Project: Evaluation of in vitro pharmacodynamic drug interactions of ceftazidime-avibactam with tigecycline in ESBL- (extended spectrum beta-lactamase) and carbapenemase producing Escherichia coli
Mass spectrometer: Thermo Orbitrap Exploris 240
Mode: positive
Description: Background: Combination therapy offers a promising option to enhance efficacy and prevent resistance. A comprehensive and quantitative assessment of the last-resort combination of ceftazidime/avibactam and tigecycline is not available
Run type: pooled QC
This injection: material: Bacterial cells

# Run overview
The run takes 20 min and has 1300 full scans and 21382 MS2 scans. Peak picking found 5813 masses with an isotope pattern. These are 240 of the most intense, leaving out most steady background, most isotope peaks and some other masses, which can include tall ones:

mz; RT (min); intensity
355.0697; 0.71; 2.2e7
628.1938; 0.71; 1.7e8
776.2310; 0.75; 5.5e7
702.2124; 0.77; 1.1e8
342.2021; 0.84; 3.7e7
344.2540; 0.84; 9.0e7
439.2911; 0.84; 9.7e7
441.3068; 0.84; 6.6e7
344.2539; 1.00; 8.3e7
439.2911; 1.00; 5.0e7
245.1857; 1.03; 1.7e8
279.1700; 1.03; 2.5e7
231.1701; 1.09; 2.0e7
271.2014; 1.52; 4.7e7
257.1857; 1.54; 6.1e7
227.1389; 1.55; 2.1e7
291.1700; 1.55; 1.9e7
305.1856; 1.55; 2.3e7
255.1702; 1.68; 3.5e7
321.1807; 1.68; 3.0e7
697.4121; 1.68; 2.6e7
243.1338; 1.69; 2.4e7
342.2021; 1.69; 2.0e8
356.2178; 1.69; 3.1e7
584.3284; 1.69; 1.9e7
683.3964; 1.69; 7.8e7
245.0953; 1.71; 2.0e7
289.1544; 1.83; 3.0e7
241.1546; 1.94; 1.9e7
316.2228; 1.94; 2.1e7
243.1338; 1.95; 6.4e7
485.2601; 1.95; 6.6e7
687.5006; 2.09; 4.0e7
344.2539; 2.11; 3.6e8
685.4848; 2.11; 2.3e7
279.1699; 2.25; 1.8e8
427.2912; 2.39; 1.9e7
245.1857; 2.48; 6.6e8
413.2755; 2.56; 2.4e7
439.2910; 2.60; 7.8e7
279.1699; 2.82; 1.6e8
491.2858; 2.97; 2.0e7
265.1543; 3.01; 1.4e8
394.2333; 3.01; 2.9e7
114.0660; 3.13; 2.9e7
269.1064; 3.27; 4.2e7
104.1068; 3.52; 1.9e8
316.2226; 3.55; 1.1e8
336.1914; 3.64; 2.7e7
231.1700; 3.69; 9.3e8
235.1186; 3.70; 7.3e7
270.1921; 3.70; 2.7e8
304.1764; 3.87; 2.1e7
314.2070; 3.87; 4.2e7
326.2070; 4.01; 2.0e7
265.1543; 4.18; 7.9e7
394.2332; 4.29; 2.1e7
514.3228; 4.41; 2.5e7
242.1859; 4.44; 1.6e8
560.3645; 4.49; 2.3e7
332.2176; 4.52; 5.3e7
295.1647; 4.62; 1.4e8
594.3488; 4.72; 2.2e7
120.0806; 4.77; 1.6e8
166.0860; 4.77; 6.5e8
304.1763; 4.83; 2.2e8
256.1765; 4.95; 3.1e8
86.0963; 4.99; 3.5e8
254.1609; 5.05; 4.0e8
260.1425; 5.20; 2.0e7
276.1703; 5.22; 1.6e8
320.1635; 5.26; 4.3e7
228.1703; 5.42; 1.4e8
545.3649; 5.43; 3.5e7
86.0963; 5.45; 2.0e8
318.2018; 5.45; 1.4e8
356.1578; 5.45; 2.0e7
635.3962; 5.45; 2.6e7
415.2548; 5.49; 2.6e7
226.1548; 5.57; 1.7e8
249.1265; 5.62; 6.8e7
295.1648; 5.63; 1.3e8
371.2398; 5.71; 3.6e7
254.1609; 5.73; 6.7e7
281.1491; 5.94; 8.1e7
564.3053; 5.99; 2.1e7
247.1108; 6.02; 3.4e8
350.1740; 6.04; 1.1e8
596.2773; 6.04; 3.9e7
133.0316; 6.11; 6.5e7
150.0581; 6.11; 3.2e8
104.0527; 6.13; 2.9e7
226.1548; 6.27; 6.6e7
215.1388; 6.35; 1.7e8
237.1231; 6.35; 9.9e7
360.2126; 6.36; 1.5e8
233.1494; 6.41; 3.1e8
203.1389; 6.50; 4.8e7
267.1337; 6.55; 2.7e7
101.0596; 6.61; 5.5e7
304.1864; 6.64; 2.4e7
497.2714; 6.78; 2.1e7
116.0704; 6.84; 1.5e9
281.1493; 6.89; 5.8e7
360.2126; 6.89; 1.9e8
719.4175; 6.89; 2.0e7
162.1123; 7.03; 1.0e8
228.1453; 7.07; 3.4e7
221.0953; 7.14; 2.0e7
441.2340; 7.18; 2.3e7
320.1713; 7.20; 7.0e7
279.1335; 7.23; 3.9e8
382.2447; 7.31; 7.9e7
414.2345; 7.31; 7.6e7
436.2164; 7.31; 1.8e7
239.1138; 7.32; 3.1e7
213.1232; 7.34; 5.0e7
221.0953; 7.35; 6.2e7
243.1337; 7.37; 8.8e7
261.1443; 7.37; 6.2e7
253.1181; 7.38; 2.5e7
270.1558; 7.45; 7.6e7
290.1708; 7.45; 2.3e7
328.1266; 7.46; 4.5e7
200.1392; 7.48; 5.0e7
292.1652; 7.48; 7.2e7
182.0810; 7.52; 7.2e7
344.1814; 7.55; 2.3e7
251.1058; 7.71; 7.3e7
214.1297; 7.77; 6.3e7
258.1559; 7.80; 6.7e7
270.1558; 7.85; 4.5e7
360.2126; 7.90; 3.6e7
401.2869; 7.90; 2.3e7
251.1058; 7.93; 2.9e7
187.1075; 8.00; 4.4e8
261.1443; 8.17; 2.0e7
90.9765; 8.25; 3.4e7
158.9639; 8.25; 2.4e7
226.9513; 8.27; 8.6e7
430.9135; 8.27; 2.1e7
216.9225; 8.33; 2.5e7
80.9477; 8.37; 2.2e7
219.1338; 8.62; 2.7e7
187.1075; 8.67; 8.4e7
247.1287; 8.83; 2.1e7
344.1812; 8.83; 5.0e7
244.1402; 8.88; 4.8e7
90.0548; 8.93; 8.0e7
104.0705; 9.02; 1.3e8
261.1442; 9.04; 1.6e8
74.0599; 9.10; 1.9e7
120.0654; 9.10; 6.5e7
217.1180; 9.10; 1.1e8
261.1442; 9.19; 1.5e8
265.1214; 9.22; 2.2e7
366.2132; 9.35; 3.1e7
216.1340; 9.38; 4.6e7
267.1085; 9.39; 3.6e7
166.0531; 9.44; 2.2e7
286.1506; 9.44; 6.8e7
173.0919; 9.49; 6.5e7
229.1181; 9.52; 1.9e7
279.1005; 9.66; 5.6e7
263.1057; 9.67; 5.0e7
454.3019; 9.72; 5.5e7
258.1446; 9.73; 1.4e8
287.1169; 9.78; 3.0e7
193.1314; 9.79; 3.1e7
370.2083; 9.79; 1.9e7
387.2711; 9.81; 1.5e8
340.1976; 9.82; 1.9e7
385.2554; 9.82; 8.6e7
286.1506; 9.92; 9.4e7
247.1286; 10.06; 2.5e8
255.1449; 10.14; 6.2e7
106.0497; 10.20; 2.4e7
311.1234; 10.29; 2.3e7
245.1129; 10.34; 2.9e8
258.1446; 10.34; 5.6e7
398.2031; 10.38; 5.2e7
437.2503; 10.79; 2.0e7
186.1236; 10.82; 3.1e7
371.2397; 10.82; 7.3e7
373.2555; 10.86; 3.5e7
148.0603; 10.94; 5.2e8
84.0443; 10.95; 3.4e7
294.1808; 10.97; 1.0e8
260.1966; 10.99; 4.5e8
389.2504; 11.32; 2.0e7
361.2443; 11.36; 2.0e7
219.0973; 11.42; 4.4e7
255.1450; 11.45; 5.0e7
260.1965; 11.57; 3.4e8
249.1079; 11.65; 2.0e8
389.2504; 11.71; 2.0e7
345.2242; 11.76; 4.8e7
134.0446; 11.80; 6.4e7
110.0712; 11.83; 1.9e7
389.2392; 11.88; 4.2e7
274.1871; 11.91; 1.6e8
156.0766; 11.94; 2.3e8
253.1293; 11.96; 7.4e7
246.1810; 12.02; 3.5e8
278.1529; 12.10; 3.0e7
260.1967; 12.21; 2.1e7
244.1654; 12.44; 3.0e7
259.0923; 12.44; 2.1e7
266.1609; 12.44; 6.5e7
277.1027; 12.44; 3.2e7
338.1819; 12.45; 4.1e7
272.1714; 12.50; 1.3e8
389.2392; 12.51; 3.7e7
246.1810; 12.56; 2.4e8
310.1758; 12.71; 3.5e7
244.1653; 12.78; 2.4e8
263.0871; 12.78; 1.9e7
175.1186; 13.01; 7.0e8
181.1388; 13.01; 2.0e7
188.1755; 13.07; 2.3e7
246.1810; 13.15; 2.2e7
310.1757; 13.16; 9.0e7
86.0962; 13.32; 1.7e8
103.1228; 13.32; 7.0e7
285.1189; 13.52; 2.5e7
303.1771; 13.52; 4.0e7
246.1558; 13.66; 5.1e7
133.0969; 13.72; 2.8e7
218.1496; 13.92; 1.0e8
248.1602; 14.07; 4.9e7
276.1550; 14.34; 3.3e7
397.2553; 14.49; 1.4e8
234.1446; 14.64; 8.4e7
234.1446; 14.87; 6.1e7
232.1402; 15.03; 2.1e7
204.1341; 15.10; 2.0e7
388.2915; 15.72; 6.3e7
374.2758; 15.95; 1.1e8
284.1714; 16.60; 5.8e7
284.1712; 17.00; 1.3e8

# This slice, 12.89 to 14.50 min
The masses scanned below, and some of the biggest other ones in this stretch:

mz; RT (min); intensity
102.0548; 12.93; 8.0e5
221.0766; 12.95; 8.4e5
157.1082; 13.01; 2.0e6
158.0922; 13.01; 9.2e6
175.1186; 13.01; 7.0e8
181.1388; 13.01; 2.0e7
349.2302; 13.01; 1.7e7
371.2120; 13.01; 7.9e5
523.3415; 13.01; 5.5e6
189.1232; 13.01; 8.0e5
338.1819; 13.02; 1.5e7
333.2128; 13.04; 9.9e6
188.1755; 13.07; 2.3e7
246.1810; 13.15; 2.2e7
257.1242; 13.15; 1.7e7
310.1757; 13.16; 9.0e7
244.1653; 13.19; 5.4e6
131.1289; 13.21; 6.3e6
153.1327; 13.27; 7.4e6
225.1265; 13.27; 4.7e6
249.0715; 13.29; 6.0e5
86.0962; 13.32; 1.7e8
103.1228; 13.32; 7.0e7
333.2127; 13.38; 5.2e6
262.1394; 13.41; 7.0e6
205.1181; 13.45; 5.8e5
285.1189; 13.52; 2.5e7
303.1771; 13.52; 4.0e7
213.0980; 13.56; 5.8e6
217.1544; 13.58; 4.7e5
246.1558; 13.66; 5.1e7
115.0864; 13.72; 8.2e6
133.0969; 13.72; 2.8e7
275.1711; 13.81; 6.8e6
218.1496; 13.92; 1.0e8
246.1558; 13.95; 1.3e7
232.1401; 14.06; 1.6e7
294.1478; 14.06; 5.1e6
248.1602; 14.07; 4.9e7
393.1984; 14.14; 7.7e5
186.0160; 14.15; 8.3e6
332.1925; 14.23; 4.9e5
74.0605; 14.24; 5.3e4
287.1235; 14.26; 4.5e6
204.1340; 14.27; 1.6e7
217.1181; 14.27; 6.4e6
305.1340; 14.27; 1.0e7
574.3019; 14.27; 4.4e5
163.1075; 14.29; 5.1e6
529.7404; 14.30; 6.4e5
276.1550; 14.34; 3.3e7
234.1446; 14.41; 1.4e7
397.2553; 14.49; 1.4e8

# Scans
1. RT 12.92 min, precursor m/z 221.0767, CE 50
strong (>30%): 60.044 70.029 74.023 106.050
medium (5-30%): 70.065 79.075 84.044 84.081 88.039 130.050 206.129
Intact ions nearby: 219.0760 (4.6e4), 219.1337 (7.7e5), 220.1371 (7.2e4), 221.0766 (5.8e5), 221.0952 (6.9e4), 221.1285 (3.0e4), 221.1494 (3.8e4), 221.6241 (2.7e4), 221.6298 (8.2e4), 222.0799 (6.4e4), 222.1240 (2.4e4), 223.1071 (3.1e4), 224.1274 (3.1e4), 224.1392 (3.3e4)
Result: Ion C7H13N2O6+, likely [M+H]+ of C7H12N2O6; structure open. Likely class: Carboxylic acids and derivatives.
Candidates for C7H12N2O6 [M+H]+, with the chance of each:
  beta-Aspartylserine, NC(CC(=O)NC(CO)C(=O)O)C(=O)O 0.43
  something else 0.57
Peak formulas, by exact mass:
  130.050 = C5H8NO3+ (loss of C2H5NO3)
  106.050 = C3H8NO3+
  88.039 = C3H6NO2+
  84.081 = C5H10N+
  84.044 = C4H6NO+
  74.023 = C2H4NO2+
  70.065 = C4H8N+
  70.029 = C3H4NO+
  60.044 = C2H6NO+

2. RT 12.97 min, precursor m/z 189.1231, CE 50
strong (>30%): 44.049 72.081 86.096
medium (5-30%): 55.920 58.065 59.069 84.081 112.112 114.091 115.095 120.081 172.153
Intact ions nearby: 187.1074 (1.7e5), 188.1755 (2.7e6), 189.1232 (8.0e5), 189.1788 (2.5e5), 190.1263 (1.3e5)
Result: Ion C8H17N2O3+, likely [M+H]+ of C8H16N2O3; structure open. Likely class: Carboxylic acids and derivatives.
Peak formulas, by exact mass:
  114.091 = C6H12NO+ (loss of C2H5NO2)
  112.112 = C7H14N+ (loss of CH3NO3)
  86.096 = C5H12N+
  84.081 = C5H10N+
  72.081 = C4H10N+
  58.065 = C3H8N+
  44.049 = C2H6N+

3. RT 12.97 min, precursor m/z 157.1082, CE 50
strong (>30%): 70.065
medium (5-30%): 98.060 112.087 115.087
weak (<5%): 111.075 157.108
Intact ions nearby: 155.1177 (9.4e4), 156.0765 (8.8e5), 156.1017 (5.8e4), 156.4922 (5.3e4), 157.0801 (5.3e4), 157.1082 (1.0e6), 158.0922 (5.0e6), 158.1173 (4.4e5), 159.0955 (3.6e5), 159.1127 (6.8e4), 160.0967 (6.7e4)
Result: Ion formula C6H13N4O+; adduct and structure open. Likely class: Carboxylic acids and derivatives.
Peak formulas, by exact mass:
  157.108 = C6H13N4O+ (precursor)
  115.087 = C5H11N2O+ (loss of CH2N2)
  112.087 = C5H10N3+ (loss of CH3NO)
  98.060 = C5H8NO+ (loss of CH5N3)
  70.065 = C4H8N+ (loss of C2H5N3O)

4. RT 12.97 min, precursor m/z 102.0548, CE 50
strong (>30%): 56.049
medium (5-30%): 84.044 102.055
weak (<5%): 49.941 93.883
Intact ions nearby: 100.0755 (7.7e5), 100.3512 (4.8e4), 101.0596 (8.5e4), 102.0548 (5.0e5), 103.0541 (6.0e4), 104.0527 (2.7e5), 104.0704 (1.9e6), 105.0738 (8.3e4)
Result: Ion formula C4H8NO2+; adduct and structure open. Likely class: Carboxylic acids and derivatives. Possibly formed in the source.
Peak formulas, by exact mass:
  102.055 = C4H8NO2+ (precursor)
  84.044 = C4H6NO+ (loss of H2O)
  56.049 = C3H6N+ (loss of CH2O2)

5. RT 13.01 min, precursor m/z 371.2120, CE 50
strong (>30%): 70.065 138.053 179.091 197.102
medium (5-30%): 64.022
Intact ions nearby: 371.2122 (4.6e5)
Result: Ion formula C12H28N8NaO4+; adduct and structure open. Likely class: Carboxylic acids and derivatives.
Peak formulas, by exact mass:
  179.091 = C6H12N4NaO+
  70.065 = C4H8N+

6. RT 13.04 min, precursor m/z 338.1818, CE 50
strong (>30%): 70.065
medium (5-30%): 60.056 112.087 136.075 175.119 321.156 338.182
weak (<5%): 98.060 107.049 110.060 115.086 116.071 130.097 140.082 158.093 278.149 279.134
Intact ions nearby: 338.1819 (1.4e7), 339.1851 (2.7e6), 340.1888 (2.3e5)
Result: Ion formula C15H24N5O4+; adduct and structure open. Likely class: Carboxylic acids and derivatives.
Peak formulas, by exact mass:
  338.182 = C15H24N5O4+ (precursor)
  321.156 = C15H21N4O4+ (loss of NH3)
  175.119 = C6H15N4O2+
  136.075 = C8H10NO+
  112.087 = C5H10N3+
  70.065 = C4H8N+

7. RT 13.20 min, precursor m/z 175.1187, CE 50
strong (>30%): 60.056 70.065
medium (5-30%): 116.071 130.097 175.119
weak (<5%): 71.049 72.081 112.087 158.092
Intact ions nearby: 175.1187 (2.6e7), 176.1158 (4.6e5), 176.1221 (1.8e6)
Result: Level 2: Arginine | C6H14N4O2 | [M+H]+ | NC(=N)NCCCC(N)C(=O)O No standard was run, so an isomer is possible. Class: Organic acids and derivatives / Carboxylic acids and derivatives.
Peak formulas, by exact mass:
  175.119 = C6H15N4O2+ (precursor)
  158.092 = C6H12N3O2+ (loss of NH3)
  130.097 = C5H12N3O+ (loss of CH3NO)
  116.071 = C5H10NO2+ (*CCCC(N)C(=O)O)
  112.087 = C5H10N3+ (loss of CH5NO2)
  72.081 = C4H10N+
  71.049 = C4H7O+
  70.065 = C4H8N+

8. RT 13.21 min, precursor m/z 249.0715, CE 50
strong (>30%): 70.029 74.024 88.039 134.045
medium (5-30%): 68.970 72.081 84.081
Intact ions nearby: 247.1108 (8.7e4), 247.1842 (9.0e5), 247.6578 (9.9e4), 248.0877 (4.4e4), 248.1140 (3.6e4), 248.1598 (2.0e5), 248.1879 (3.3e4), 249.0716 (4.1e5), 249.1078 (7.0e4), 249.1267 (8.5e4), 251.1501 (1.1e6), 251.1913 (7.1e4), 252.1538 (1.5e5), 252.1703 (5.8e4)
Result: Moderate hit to Aspartyl-Aspartate, C(CC(=O)O)(NC(=O)C(N)CC(=O)O)C(=O)O; C8H12N2O7 as [M+H]+. The formula is firmer than the structure. Belongs to Organic acids and derivatives / Carboxylic acids and derivatives.
Peak formulas, by exact mass:
  134.045 = C4H8NO4+
  88.039 = C3H6NO2+
  84.081 = C5H10N+
  74.024 = C2H4NO2+
  72.081 = C4H10N+
  70.029 = C3H4NO+

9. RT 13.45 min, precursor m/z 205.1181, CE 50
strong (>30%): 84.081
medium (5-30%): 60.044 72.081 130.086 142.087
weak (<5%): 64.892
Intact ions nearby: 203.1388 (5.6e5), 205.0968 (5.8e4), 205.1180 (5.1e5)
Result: Ion formula C8H17N2O4+; adduct and structure open. Likely class: Carboxylic acids and derivatives.
Peak formulas, by exact mass:
  142.087 = C7H12NO2+ (loss of CH5NO2)
  130.086 = C6H12NO2+ (loss of C2H5NO2)
  84.081 = C5H10N+
  72.081 = C4H10N+
  60.044 = C2H6NO+

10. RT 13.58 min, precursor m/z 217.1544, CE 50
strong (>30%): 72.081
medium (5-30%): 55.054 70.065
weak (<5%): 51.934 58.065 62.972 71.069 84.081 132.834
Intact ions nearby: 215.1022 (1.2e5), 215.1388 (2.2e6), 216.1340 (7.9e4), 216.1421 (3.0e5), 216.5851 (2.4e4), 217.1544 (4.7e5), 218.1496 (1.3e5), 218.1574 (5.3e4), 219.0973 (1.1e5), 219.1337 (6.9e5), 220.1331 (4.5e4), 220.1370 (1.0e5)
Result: Ion C10H21N2O3+, likely [M+H]+ of C10H20N2O3; structure open.
Candidates for C10H20N2O3 [M+H]+, with the chance of each:
  Valylvaline, CC(C)C(N)C(=O)NC(C(=O)O)C(C)C 0.12
  something else 0.88
Peak formulas, by exact mass:
  84.081 = C5H10N+
  72.081 = C4H10N+
  70.065 = C4H8N+
  58.065 = C3H8N+
  55.054 = C4H7+

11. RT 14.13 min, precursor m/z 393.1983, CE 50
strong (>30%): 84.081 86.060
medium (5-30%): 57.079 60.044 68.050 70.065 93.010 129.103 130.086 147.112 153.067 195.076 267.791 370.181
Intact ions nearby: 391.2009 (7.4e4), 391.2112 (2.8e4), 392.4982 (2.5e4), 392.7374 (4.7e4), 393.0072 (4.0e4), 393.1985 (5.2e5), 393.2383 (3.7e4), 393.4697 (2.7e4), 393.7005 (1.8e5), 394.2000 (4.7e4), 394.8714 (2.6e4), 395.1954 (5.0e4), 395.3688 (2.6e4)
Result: Small ions: 130.086 C6H12NO2+, 86.060 C4H8NO+, 84.081 C5H10N+, 70.065 C4H8N+, 68.050 C4H6N+, 60.044 C2H6NO+.

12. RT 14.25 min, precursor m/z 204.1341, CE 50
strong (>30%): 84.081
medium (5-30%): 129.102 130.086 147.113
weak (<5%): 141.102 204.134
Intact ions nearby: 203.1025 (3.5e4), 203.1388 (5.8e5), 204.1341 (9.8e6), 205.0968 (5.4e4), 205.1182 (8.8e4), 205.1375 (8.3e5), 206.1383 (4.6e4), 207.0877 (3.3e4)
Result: Level 3: related to the [M+H]+ ion of N2-Formyl Lysine, NCCCCC(N=CO)C(=O)O, with +CH3N (+29.0265 Da). Ion C8H18N3O3+, neutral C8H17N3O3.
Peak formulas, by exact mass:
  204.134 = C8H18N3O3+ (precursor)
  147.113 = C6H15N2O2+ (loss of C2H3NO)
  141.102 = C7H13N2O+ (loss of CH5NO2)
  130.086 = C6H12NO2+ (loss of C2H6N2O)
  129.102 = C6H13N2O+ (loss of C2H5NO2)
  84.081 = C5H10N+

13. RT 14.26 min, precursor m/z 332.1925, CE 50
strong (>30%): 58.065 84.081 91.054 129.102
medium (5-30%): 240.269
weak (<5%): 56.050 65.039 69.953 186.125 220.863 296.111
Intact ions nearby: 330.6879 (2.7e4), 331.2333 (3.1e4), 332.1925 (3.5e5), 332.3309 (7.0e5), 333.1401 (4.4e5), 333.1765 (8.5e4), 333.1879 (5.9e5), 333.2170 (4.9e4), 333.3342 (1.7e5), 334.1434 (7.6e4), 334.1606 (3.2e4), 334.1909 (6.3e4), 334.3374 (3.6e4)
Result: Ranked ion formulas (unconfirmed): C13H26N5O5+ 0.80. Top candidate: [M+H]+ of C13H25N5O5. If C13H26N5O5+: fragment formulas: 129.102 C6H13N2O+, 91.054 C7H7+, 84.081 C5H10N+, 58.065 C3H8N+. The spectrum may be mixed.

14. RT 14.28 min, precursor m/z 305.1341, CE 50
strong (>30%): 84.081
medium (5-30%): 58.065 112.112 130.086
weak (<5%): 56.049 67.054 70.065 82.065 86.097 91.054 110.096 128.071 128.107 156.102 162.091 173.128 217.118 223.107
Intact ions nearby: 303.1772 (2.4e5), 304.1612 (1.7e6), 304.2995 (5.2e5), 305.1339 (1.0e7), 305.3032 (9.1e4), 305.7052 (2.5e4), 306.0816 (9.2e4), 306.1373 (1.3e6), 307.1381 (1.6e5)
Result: Ion C12H21N2O7+, likely [M+H]+ of C12H20N2O7; structure open. Likely class: Carboxylic acids and derivatives.
Candidates for C12H20N2O7 [M+H]+, with the chance of each:
  CC(=O)NC(CCCCNC(CC(=O)O)C(=O)O)C(=O)O 0.24
  something else 0.76
Peak formulas, by exact mass:
  173.128 = C8H17N2O2+
  162.091 = C10H12NO+
  130.086 = C6H12NO2+
  112.112 = C7H14N+
  84.081 = C5H10N+
  70.065 = C4H8N+
  58.065 = C3H8N+
  56.049 = C3H6N+

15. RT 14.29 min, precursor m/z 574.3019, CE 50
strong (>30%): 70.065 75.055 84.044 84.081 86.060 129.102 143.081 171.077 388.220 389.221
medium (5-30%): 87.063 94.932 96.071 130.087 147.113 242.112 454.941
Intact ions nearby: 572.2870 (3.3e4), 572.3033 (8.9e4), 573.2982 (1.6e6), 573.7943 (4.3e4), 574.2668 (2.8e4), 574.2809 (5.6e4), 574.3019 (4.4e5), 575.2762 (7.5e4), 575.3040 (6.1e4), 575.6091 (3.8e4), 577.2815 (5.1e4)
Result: Ion C23H41N8O9+, likely [M+H]+ of C23H40N8O9; structure open. Likely class: Carboxylic acids and derivatives. What was isolated is the M+1 isotope of that ion.

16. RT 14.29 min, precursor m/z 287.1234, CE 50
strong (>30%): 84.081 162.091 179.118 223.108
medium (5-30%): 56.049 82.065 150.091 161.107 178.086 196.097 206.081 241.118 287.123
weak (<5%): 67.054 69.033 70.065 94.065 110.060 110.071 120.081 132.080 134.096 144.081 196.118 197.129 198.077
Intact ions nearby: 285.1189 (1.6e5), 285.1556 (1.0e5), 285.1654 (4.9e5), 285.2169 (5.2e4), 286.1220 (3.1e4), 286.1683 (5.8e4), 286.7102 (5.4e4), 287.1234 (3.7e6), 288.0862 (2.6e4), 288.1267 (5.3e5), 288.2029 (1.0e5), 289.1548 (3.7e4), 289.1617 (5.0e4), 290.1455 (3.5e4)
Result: Ion formula C12H19N2O6+; adduct and structure open. Likely class: Carboxylic acids and derivatives.
Candidates for C12H18N2O6 [M+H]+, with the chance of each:
  NC(CCCCn1c(CO)cc(O)c1C(=O)O)C(=O)O (in silico) 0.11
  something else 0.89
Peak formulas, by exact mass:
  287.123 = C12H19N2O6+ (precursor)
  241.118 = C11H17N2O4+ (loss of CH2O2)
  223.108 = C11H15N2O3+ (loss of CH2O2 + H2O)
  206.081 = C11H12NO3+
  196.097 = C10H14NO3+ (loss of C2H5NO3)
  179.118 = C10H15N2O+
  178.086 = C10H12NO2+
  162.091 = C10H12NO+
  161.107 = C10H13N2+
  150.091 = C9H12NO+
  144.081 = C10H10N+
  134.096 = C9H12N+
  84.081 = C5H10N+
  82.065 = C5H8N+
  56.049 = C3H6N+

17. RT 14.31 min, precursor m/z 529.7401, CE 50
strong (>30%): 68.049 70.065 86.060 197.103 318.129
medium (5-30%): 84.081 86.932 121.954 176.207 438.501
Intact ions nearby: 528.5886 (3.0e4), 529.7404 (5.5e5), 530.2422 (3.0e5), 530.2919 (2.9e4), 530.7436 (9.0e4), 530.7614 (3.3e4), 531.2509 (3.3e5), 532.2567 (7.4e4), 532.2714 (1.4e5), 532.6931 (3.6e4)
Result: Small ions: 86.060 C4H8NO+, 84.081 C5H10N+, 70.065 C4H8N+, 68.049 C4H6N+.

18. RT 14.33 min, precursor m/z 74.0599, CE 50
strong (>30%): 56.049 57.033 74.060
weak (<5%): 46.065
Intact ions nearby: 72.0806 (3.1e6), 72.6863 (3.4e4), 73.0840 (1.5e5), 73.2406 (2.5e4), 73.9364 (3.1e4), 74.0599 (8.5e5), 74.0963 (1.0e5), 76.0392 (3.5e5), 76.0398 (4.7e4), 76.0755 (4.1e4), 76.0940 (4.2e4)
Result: Ion C3H8NO+, likely [M+H]+ of C3H7NO; structure open.
Candidates for C3H7NO [M+H]+, with the chance of each:
  Aminoacetone, CC(=O)CN 0.39
  Propanamide, CCC(N)=O 0.09
  2-aminoprop-2-en-1-ol, C=C(N)CO 0.03
  something else 0.49
Peak formulas, by exact mass:
  74.060 = C3H8NO+ (precursor)
  57.033 = C3H5O+ (loss of NH3)
  56.049 = C3H6N+ (loss of H2O)

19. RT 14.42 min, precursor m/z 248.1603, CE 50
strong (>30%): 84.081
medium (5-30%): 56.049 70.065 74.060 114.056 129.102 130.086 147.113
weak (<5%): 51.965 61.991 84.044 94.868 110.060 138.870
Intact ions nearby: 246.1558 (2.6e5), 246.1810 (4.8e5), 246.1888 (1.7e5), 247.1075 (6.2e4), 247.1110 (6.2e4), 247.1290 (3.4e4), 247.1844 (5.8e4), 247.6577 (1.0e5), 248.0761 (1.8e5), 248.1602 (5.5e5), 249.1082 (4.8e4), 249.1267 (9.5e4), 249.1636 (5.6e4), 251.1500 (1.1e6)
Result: [M+H]+ of C10H21N3O4; probably Thr-Lys, CC(O)C(N)C(=O)NC(CCCCN)C(=O)O or a near isomer. Likely class: Carboxylic acids and derivatives.
Peak formulas, by exact mass:
  147.113 = C6H15N2O2+
  130.086 = C6H12NO2+
  129.102 = C6H13N2O+
  110.060 = C6H8NO+
  84.081 = C5H10N+
  84.044 = C4H6NO+
  74.060 = C3H8NO+
  70.065 = C4H8N+
  56.049 = C3H6N+

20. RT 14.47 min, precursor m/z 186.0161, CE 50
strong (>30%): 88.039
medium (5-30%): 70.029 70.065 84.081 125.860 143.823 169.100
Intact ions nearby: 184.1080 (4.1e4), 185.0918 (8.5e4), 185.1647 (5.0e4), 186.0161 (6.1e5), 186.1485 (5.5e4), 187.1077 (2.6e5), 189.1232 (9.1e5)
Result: Likely O-phosphoserine, NC(COP(=O)(O)O)C(=O)O (C3H8NO6P, [M+H]+).
Candidates for C3H8NO6P [M+H]+, with the chance of each:
  O-phosphoserine, NC(COP(=O)(O)O)C(=O)O 0.81
  something else 0.19
Peak formulas, by exact mass:
  88.039 = C3H6NO2+ (loss of H3PO4)
  70.029 = C3H4NO+

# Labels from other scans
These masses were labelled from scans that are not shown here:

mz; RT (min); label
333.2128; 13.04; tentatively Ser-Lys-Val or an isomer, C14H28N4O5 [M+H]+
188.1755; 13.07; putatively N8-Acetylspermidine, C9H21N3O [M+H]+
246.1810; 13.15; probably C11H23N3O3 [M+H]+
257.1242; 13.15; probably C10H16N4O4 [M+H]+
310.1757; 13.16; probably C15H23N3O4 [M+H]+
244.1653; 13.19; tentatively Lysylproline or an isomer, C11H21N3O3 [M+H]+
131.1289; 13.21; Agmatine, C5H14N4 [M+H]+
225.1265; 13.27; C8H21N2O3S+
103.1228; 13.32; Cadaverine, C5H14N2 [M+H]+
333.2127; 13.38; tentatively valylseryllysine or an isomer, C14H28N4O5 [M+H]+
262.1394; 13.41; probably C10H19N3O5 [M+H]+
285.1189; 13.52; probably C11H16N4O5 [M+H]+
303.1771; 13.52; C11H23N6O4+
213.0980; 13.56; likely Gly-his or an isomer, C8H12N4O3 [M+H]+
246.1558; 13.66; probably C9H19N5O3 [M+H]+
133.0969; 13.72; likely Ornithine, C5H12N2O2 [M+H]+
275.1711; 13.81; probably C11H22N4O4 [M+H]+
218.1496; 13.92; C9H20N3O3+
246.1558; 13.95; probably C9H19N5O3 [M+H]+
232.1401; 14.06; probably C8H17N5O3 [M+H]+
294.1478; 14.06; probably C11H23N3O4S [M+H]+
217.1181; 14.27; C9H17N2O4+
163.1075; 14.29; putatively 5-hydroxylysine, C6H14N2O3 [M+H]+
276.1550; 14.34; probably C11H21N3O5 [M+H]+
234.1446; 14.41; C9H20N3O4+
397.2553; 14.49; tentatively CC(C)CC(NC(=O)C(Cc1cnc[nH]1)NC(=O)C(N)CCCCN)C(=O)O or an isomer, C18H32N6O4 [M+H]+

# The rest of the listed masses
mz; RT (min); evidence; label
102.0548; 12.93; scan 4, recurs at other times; C4H8NO2+ (perhaps background, or a peak's tail)
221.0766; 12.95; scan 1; probably C7H12N2O6 [M+H]+
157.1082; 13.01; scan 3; C6H13N4O+
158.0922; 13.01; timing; probably [M+H-NH3]+ of the molecule that gives 175.1186 (putatively Arginine)
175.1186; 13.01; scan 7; putatively Arginine, C6H14N4O2 [M+H]+
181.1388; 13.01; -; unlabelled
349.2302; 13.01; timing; probably [2M+H]+ of the molecule that gives 175.1186 (putatively Arginine)
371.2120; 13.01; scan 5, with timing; probably [2M+Na]+ of the molecule that gives 175.1186 (putatively Arginine)
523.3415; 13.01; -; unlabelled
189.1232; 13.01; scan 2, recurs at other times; probably C8H16N2O3 [M+H]+ (perhaps background, or a peak's tail)
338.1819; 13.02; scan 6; C15H24N5O4+
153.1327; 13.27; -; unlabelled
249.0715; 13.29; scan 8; tentatively Aspartyl-Aspartate or an isomer, C8H12N2O7 [M+H]+
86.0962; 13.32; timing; probably [M+H-NH3]+ of the molecule that gives 103.1228 (Cadaverine)
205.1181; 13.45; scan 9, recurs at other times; C8H17N2O4+ (perhaps background, or a peak's tail)
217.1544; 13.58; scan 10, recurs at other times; probably C10H20N2O3 [M+H]+ (perhaps background, or a peak's tail)
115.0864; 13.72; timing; probably [M+H-H2O]+ of the molecule that gives 133.0969 (likely Ornithine)
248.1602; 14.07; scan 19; likely Thr-Lys or an isomer, C10H21N3O4 [M+H]+
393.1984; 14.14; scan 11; unlabelled
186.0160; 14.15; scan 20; likely O-phosphoserine, C3H8NO6P [M+H]+
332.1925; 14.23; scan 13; unlabelled
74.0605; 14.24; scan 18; probably C3H7NO [M+H]+
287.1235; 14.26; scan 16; C12H19N2O6+
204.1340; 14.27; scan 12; probably C8H17N3O3 [M+H]+
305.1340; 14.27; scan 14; probably C12H20N2O7 [M+H]+
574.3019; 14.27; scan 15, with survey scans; probably an isotope peak of 573.2983
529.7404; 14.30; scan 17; unlabelled

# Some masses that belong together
- At 13.01 min, 4 masses probably come from one molecule, putatively Arginine (C6H14N4O2): 175.1186 [M+H]+, 349.2302 [2M+H]+, 371.2120 [2M+Na]+ and 158.0922 [M+H-NH3]+.
- At 13.32 min, 2 masses probably come from one molecule, Cadaverine (C5H14N2): 103.1228 [M+H]+ and 86.0962 [M+H-NH3]+.
- At 13.72 min, 2 masses probably come from one molecule, likely Ornithine (C5H12N2O2): 133.0969 [M+H]+ and 115.0864 [M+H-H2O]+.